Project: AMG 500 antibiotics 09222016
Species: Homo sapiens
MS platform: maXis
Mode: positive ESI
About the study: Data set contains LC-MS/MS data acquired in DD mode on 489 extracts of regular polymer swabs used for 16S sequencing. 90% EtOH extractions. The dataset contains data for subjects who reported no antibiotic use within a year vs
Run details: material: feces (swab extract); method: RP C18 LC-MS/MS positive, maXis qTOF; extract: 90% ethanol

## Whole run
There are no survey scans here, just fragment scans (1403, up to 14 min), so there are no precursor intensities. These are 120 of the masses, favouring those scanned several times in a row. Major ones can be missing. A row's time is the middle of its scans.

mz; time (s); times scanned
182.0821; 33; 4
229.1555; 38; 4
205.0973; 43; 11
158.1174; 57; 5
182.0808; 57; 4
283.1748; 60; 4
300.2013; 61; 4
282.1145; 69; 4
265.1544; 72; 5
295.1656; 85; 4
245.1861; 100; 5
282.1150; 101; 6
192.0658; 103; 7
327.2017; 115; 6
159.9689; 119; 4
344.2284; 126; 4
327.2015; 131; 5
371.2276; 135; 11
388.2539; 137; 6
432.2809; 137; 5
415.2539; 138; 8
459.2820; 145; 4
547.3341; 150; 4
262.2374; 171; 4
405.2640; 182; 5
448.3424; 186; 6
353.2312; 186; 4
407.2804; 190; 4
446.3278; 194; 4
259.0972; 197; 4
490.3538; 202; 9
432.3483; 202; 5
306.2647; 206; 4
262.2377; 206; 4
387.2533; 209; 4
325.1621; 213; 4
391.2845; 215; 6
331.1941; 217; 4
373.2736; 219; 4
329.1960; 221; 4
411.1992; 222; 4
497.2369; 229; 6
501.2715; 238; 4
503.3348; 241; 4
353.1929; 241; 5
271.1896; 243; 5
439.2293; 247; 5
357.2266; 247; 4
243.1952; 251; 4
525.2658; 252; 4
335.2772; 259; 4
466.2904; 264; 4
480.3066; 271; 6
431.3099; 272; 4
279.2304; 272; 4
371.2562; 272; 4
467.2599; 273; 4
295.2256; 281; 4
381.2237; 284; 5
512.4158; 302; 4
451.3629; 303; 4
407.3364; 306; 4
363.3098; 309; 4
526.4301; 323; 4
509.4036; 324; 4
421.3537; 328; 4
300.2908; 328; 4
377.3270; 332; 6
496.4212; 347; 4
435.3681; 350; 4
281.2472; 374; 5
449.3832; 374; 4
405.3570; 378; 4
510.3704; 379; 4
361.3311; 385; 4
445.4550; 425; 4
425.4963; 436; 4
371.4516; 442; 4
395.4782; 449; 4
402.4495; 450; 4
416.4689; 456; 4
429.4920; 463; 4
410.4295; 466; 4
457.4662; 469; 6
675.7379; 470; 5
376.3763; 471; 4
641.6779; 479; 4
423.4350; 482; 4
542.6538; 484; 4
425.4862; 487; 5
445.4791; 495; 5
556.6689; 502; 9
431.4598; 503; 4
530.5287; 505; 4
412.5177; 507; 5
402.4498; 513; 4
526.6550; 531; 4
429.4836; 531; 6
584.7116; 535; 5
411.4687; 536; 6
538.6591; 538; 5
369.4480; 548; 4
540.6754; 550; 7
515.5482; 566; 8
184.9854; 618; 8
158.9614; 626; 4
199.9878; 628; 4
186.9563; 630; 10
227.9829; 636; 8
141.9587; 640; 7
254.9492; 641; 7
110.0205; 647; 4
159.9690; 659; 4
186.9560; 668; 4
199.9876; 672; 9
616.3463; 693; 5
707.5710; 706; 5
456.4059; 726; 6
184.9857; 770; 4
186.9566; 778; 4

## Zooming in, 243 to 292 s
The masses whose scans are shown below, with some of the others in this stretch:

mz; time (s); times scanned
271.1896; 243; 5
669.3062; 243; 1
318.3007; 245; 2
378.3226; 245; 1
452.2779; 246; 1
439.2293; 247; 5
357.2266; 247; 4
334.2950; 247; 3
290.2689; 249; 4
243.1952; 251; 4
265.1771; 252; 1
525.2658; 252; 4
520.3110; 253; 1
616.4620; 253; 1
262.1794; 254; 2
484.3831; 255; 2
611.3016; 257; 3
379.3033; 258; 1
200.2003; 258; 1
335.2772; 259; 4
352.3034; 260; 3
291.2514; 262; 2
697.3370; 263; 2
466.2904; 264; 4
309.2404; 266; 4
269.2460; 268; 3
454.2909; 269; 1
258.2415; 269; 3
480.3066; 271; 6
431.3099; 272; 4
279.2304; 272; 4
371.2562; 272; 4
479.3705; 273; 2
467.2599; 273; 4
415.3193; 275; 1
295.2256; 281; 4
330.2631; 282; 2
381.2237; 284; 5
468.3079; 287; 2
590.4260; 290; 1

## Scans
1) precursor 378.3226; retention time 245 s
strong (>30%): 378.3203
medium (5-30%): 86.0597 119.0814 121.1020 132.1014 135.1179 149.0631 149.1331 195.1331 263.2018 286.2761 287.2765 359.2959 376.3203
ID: Fragments with one fitting formula: 149.1331 C11H17+, 135.1179 C10H15+, 121.1020 C9H13+, 86.0597 C4H8NO+.

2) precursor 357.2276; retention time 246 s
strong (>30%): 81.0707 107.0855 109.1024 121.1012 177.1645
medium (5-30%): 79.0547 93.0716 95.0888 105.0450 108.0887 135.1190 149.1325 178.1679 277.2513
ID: Likely formula C19H32O6 ([M+H]+, ion C19H33O6+).
Assigned peaks: 79.0547 C6H7+ | 81.0707 C6H9+ | 107.0855 C8H11+ | 109.1024 C8H13+ | 121.1012 C9H13+ | 149.1325 C11H17+ | 177.1645 C13H21+

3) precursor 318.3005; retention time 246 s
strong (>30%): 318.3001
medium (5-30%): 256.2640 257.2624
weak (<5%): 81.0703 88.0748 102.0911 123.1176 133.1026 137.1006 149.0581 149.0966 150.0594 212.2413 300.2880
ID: The ion is C18H40NO3+.
Assigned peaks: 81.0703 C6H9+ | 88.0748 C4H10NO+ | 102.0911 C5H12NO+ | 123.1176 C9H15+ | 256.2640 C16H34NO+ (C2H6O2 lost) | 300.2880 C18H38NO2+ (H2O lost) | 318.3001 C18H40NO3+ (precursor)

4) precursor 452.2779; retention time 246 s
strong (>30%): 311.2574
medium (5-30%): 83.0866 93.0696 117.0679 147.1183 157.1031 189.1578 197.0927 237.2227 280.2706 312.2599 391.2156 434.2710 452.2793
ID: Fragments are those of a lysophosphatidylethanolamine. Mass fits LPE 16:1, C21H42NO7P, as [M+H]+. Double-bond position and branching are not determined.
Assigned peaks: 83.0866 C6H11+ | 93.0696 C7H9+ | 197.0927 C7H18O4P+ | 237.2227 C16H29O+ | 311.2574 C19H35O3+ | 452.2793 C21H43NO7P+ (precursor)

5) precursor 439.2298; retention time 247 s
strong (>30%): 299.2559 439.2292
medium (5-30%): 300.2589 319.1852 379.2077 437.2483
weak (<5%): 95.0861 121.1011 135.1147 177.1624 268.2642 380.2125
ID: Likely formula C21H36O8 ([M+Na]+, ion C21H36NaO8+).
Assigned peaks: 95.0861 C7H11+ | 121.1011 C9H13+ | 299.2559 C18H35O3+ | 319.1852 C17H28NaO4+ | 379.2077 C19H32NaO6+ (C2H4O2 lost) | 439.2292 C21H36NaO8+ (precursor)

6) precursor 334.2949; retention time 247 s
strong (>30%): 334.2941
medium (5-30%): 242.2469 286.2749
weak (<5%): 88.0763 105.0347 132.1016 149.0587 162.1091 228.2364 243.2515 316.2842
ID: Likely formula C18H39NO4 ([M+H]+, ion C18H40NO4+).
Candidates for C18H39NO4 [M+H]+, with the chance of each: CCCCCCCCCCCC[N+]([O-])(CCO)CCOCCO (in silico): 12% | 3-[2,3-dihydroxypropyl(dodecyl)amino]propane-1,2-diol, CCCCCCCCCCCCN(CC(O)CO)CC(O)CO: 12% | none of these: 76%
Assigned peaks: 88.0763 C4H10NO+ | 132.1016 C6H14NO2+ | 242.2469 C15H32NO+ (C3H8O3 lost) | 286.2749 C17H36NO2+ (CH4O2 lost) | 316.2842 C18H38NO3+ (H2O lost) | 334.2941 C18H40NO4+ (precursor)

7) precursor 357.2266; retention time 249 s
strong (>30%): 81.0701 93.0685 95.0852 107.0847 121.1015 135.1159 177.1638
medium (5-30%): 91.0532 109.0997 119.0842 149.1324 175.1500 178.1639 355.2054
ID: Likely formula C19H32O6 ([M+H]+, ion C19H33O6+).
Assigned peaks: 81.0701 C6H9+ | 91.0532 C7H7+ | 93.0685 C7H9+ | 95.0852 C7H11+ | 107.0847 C8H11+ | 119.0842 C9H11+ | 121.1015 C9H13+ | 135.1159 C10H15+ | 149.1324 C11H17+ | 177.1638 C13H21+

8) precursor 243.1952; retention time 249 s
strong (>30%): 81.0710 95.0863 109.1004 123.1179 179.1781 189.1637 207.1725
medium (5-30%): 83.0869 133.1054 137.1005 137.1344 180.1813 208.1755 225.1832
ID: Likely formula C14H26O3 ([M+H]+, ion C14H27O3+).
Assigned peaks: 81.0710 C6H9+ | 95.0863 C7H11+ | 109.1004 C8H13+ | 123.1179 C9H15+ | 179.1781 C13H23+ (CH2O2 + H2O lost) | 189.1637 C14H21+ (3 H2O lost) | 207.1725 C14H23O+ (2 H2O lost) | 225.1832 C14H25O2+ (H2O lost)

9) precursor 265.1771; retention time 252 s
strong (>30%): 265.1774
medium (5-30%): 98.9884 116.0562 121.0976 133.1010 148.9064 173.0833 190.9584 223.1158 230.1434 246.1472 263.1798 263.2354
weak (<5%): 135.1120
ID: Elutes with scan 8, and the two masses fit one molecule, C14H26O3, as [M+H]+ there and [M+Na]+ here. The ion is then C14H26NaO3+.

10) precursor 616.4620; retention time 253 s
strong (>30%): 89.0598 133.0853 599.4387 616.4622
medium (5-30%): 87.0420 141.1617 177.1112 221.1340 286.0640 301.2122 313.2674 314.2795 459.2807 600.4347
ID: Likely formula C30H62O11 ([M+NH4]+, ion C30H66NO11+).
Candidates for C30H62O11 [M+NH4]+, with the chance of each: CCCCCCCCCCOCCOCCOCCOCCOCCOCCOCCOCCOCCOCCO: 31% | CCCCCCCCCCCCOOCCOCCOCCOCCOCCOCCOCCOCCOCCO: 5% | none of these: 64%
Assigned peaks: 89.0598 C4H9O2+ | 133.0853 C6H13O3+ | 177.1112 C8H17O4+ | 221.1340 C17H17+ | 459.2807 C20H43O11+ | 599.4387 C30H63O11+ (NH3 lost) | 600.4347 C29H62NO11+ (CH4 lost) | 616.4622 C30H66NO11+ (precursor)

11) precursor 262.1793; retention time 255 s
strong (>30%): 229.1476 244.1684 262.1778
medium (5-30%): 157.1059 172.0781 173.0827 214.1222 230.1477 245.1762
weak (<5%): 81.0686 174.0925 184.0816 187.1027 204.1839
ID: Likely formula C16H23NO2 ([M+H]+, ion C16H24NO2+).
Assigned peaks: 81.0686 C6H9+ | 174.0925 C11H12NO+ (C5H12O lost) | 214.1222 C14H16NO+ | 244.1684 C16H22NO+ (H2O lost) | 262.1778 C16H24NO2+ (precursor)

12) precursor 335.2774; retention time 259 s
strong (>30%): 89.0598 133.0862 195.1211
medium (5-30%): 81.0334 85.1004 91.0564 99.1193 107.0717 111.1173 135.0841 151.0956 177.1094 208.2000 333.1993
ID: [M+H]+ of C18H38O5; a weak lead is 2-[2-[2-(2-decoxyethoxy)ethoxy]ethoxy]ethanol, CCCCCCCCCCOCCOCCOCCOCCO or something close to it.
Assigned peaks: 81.0334 C5H5O+ | 85.1004 C6H13+ | 111.1173 C8H15+ | 151.0956 C6H15O4+ | 195.1211 C8H19O5+

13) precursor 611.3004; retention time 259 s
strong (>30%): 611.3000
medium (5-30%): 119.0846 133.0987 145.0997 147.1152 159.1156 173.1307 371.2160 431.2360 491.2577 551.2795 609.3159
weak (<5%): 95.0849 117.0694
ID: Precursor loses C2H4O2 to 551.2795, C6H12O6 to 431.2360. Fragments with one fitting formula: 117.0694 C9H9+.

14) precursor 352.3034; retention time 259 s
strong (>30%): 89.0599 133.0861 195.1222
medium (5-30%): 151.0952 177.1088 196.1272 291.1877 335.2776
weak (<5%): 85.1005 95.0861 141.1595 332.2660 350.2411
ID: Appears at about the same time as scan 12, and the two masses fit one molecule, C18H38O5, as [M+H]+ there and [M+NH4]+ here. So this ion is probably C18H42NO5+.
Candidates for C18H38O5 [M+NH4]+, with the chance of each: 2-[2-[2-(2-decoxyethoxy)ethoxy]ethoxy]ethanol, CCCCCCCCCCOCCOCCOCCOCCO: 49% | 2-[2-[2-[2-(2-methylnonoxy)ethoxy]ethoxy]ethoxy]ethanol, CCCCCCCC(C)COCCOCCOCCOCCO: 6% | 2-[2-[2-[2-(8-methylnonoxy)ethoxy]ethoxy]ethoxy]ethanol, CC(C)CCCCCCCOCCOCCOCCOCCO: 6% | 2-[2-[2-[2-(2-propylheptoxy)ethoxy]ethoxy]ethoxy]ethanol, CCCCCC(CCC)COCCOCCOCCOCCO: 4% | none of these: 35%
Assigned peaks: 85.1005 C6H13+ | 95.0861 C7H11+ | 151.0952 C6H15O4+ | 195.1222 C8H19O5+ | 335.2776 C18H39O5+ (NH3 lost)

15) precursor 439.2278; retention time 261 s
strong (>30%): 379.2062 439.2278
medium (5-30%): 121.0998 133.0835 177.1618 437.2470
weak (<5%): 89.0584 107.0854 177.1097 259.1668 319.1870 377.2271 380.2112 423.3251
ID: Likely formula C21H36O8 ([M+Na]+, ion C21H36NaO8+).
Assigned peaks: 89.0584 C4H9O2+ | 107.0854 C8H11+ | 259.1668 C15H24NaO2+ | 319.1870 C17H28NaO4+ | 377.2271 C20H34NaO5+ (CH2O3 lost) | 379.2062 C19H32NaO6+ (C2H4O2 lost) | 439.2278 C21H36NaO8+ (precursor)

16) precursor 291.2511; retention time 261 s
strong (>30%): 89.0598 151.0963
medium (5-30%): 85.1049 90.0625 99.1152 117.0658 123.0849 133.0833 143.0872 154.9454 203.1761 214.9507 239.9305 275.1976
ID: Likely formula C16H34O4 ([M+H]+, ion C16H35O4+). Class: Organooxygen compounds.
Candidates for C16H34O4 [M+H]+, with the chance of each: 2-[2-(2-decoxyethoxy)ethoxy]ethanol, CCCCCCCCCCOCCOCCOCCO: 38% | none of these: 62%
Assigned peaks: 151.0963 C6H15O4+

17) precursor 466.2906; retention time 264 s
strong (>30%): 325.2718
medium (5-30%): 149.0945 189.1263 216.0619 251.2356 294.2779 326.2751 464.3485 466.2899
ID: Lipid: LPE 17:1 (C22H44NO7P, [M+H]+). Double-bond position and branching are not determined.
Assigned peaks: 189.1263 C13H17O+ | 216.0619 C5H15NO6P+ | 251.2356 C17H31O+ | 294.2779 C19H36NO+ | 325.2718 C20H37O3+ | 466.2899 C22H45NO7P+ (precursor)

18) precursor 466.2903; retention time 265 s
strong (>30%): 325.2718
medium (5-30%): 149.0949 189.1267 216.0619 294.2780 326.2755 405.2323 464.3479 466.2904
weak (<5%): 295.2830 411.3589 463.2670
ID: lysophosphatidylethanolamine; LPE 17:1; C22H44NO7P; [M+H]+. The chain is known only by its carbons and double bonds.
Assigned peaks: 149.0949 C10H13O+ | 189.1267 C13H17O+ | 216.0619 C5H15NO6P+ | 294.2780 C19H36NO+ | 325.2718 C20H37O3+ | 466.2904 C22H45NO7P+ (precursor)

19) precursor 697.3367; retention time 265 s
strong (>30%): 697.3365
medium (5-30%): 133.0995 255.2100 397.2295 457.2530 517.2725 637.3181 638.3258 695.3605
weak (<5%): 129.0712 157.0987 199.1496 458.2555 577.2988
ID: Precursor loses C2H4O2 to 637.3181, C6H12O6 to 517.2725.

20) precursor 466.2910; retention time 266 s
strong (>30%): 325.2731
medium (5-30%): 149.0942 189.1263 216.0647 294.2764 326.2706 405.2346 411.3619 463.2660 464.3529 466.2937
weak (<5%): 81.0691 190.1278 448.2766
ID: Lipid: LPE 17:1 (C22H44NO7P, [M+H]+). The chain is known only by its carbons and double bonds.
Assigned peaks: 81.0691 C6H9+ | 189.1263 C13H17O+ | 325.2731 C20H37O3+ | 326.2706 C19H36NO3+ | 466.2937 C22H45NO7P+ (precursor)

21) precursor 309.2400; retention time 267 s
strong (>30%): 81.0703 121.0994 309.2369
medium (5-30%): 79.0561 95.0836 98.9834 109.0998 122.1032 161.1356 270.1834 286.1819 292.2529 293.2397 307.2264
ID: Fragments with one fitting formula: 81.0703 C6H9+.

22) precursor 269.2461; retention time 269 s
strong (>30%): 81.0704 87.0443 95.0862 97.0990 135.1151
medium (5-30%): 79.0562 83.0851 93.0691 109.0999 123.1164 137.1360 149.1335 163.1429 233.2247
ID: The ion is C17H33O2+.
Assigned peaks: 81.0704 C6H9+ | 83.0851 C6H11+ | 87.0443 C4H7O2+ | 93.0691 C7H9+ | 95.0862 C7H11+ | 109.0999 C8H13+ | 123.1164 C9H15+ | 233.2247 C17H29+ (2 H2O lost)

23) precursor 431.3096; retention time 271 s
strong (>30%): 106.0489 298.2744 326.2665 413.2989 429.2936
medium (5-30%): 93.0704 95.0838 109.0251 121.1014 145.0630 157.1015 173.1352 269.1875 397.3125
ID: Likely formula C22H42N2O6 ([M+H]+, ion C22H43N2O6+). A better scan would help confirm this.
Assigned peaks: 93.0704 C7H9+ | 106.0489 C3H8NO3+ | 121.1014 C9H13+ | 157.1015 C12H13+ | 269.1875 C14H25N2O3+ | 298.2744 C18H36NO2+ | 326.2665 C19H36NO3+ | 413.2989 C22H41N2O5+ (H2O lost)

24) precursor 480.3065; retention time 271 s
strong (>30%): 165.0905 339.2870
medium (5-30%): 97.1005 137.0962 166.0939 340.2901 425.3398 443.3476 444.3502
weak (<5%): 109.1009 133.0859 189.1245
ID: lysophosphatidylethanolamine; LPE 18:1; C23H46NO7P; [M+H]+.
Assigned peaks: 97.1005 C7H13+ | 109.1009 C8H13+ | 133.0859 C6H13O3+ | 137.0962 C9H13O+ | 165.0905 C10H13O2+ | 339.2870 C21H39O3+

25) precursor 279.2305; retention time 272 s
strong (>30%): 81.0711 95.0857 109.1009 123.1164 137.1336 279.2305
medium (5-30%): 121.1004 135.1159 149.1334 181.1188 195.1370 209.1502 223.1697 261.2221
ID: The ion is C18H31O2+. Class: Fatty Acyls.
Assigned peaks: 81.0711 C6H9+ | 95.0857 C7H11+ | 109.1009 C8H13+ | 121.1004 C9H13+ | 123.1164 C9H15+ | 135.1159 C10H15+ | 137.1336 C10H17+ | 149.1334 C11H17+ | 195.1370 C12H19O2+ (C6H12 lost) | 223.1697 C14H23O2+ (C4H8 lost) | 261.2221 C18H29O+ (H2O lost) | 279.2305 C18H31O2+ (precursor)

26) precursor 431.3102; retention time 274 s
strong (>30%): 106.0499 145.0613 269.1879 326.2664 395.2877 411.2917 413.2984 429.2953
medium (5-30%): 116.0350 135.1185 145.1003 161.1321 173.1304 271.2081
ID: Likely formula C22H42N2O6 ([M+H]+, ion C22H43N2O6+).
Candidates for C22H42N2O6 [M+H]+, with the chance of each: N-3-hydroxy-13-methyl-hexadecanoyl glycyl-serine, CC(C)CCCCCCCCCCCC(O)CC(=O)NCC(=O)NC(CO)C(=O)O: 20% | CCCCCCCCCCCCCCC(O)CC(=O)NCC(=O)NC(CO)C(=O)O (in silico): 4% | CCCC(C)CCCCCCCCCC(O)CC(=O)NCC(=O)NC(CO)C(=O)O: 3% | none of these: 73%
Assigned peaks: 106.0499 C3H8NO3+ | 116.0350 C4H6NO3+ | 145.0613 C5H9N2O3+ | 145.1003 C11H13+ | 161.1321 C12H17+ | 326.2664 C19H36NO3+ | 395.2877 C22H39N2O4+ (2 H2O lost) | 413.2984 C22H41N2O5+ (H2O lost)

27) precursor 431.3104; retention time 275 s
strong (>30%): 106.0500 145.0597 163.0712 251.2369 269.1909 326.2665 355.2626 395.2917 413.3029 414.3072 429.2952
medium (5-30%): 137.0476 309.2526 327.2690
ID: Likely formula C22H42N2O6 ([M+H]+, ion C22H43N2O6+).
Candidates for C22H42N2O6 [M+H]+, with the chance of each: N-3-hydroxy-13-methyl-hexadecanoyl glycyl-serine, CC(C)CCCCCCCCCCCC(O)CC(=O)NCC(=O)NC(CO)C(=O)O: 20% | CCCCCCCCCCCCCCC(O)CC(=O)NCC(=O)NC(CO)C(=O)O (in silico): 4% | CCCC(C)CCCCCCCCCC(O)CC(=O)NCC(=O)NC(CO)C(=O)O: 3% | none of these: 73%
Assigned peaks: 106.0500 C3H8NO3+ | 145.0597 C5H9N2O3+ | 163.0712 C5H11N2O4+ | 251.2369 C17H31O+ | 269.1909 C19H25O+ | 309.2526 C18H33N2O2+ | 326.2665 C19H36NO3+ | 395.2917 C22H39N2O4+ (2 H2O lost) | 413.3029 C22H41N2O5+ (H2O lost)

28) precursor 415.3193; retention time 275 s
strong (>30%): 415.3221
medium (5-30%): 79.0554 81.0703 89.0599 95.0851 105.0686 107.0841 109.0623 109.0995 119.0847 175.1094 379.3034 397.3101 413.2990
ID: The ion is C27H43O3+.

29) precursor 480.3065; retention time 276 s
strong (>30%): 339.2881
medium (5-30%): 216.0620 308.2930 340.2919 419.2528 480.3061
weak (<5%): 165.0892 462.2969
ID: Level 3: LPE 18:1 | C23H46NO7P | [M+H]+. Double-bond position and branching are not determined.
Assigned peaks: 216.0620 C5H15NO6P+ | 308.2930 C20H38NO+ | 339.2881 C21H39O3+ | 419.2528 C21H40O6P+ (C2H7NO lost) | 462.2969 C23H45NO6P+ (H2O lost) | 480.3061 C23H47NO7P+ (precursor)

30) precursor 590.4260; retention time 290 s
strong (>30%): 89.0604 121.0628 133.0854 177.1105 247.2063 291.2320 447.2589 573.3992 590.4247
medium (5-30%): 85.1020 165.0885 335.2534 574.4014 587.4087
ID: Likely formula C31H56O9 ([M+NH4]+, ion C31H60NO9+).
Candidates for C31H56O9 [M+NH4]+, with the chance of each: CCCCCCC(C)(C)c1ccc(OCCOCCOCCOCCOCCOCCOCCOCCO)cc1: 19% | CCCCCCCCCc1ccc(OCCOCCOCCOCCOCCOCCOCCOCCO)cc1: 18% | none of these: 63%
Assigned peaks: 85.1020 C6H13+ | 247.2063 C17H27O+ | 291.2320 C19H31O2+ | 447.2589 C22H39O9+ | 573.3992 C31H57O9+ (NH3 lost) | 590.4247 C31H60NO9+ (precursor)

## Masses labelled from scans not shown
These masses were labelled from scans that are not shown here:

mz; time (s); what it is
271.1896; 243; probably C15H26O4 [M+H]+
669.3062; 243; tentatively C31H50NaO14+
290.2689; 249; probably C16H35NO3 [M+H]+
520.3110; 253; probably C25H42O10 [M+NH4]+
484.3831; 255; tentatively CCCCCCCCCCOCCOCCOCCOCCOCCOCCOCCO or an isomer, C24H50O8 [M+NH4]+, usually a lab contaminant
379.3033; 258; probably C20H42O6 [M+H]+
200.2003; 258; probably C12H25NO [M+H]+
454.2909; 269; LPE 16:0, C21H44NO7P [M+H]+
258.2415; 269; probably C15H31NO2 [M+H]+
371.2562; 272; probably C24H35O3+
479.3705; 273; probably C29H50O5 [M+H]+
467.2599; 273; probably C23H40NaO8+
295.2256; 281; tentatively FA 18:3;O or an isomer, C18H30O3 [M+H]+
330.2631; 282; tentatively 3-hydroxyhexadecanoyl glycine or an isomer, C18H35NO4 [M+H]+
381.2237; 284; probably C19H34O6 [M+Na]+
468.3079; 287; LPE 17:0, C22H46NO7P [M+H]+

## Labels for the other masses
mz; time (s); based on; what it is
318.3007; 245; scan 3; C18H40NO3+
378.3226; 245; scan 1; no label
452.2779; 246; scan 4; LPE 16:1, C21H42NO7P [M+H]+
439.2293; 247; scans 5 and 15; probably C21H36O8 [M+Na]+
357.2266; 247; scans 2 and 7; probably C19H32O6 [M+H]+
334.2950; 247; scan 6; probably C18H39NO4 [M+H]+
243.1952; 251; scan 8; probably C14H26O3 [M+H]+
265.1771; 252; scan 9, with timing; probably [M+Na]+ of the molecule that gives 243.1952 (C14H26O3)
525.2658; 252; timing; probably [M+Na]+ of the molecule that gives 520.3110 (C25H42O10)
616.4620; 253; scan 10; probably C30H62O11 [M+NH4]+
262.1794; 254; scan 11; probably C16H23NO2 [M+H]+
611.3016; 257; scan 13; no label
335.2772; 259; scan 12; tentatively 2-[2-[2-(2-decoxyethoxy)ethoxy]ethoxy]ethanol or an isomer, C18H38O5 [M+H]+, usually a lab contaminant
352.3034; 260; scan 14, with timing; probably [M+NH4]+ of the molecule that gives 335.2772 (C18H38O5), usually a lab contaminant
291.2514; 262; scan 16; probably C16H34O4 [M+H]+
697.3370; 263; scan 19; no label
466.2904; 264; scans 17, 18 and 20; LPE 17:1, C22H44NO7P [M+H]+
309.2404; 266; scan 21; no label
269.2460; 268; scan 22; C17H33O2+
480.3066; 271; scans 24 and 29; LPE 18:1, C23H46NO7P [M+H]+
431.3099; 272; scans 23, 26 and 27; probably C22H42N2O6 [M+H]+
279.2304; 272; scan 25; C18H31O2+
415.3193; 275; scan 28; probably C27H43O3+
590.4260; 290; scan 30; probably C31H56O9 [M+NH4]+

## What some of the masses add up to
- At 251 s, 2 masses probably come from one molecule, C14H26O3: 243.1952 [M+H]+ and 265.1771 [M+Na]+.
- At 253 s, 2 masses probably come from one molecule, C25H42O10: 520.3110 [M+NH4]+ and 525.2658 [M+Na]+.
- At 259 s, 2 masses probably come from one molecule, tentatively 2-[2-[2-(2-decoxyethoxy)ethoxy]ethoxy]ethanol or an isomer (C18H38O5), usually a lab contaminant: 335.2772 [M+H]+ and 352.3034 [M+NH4]+.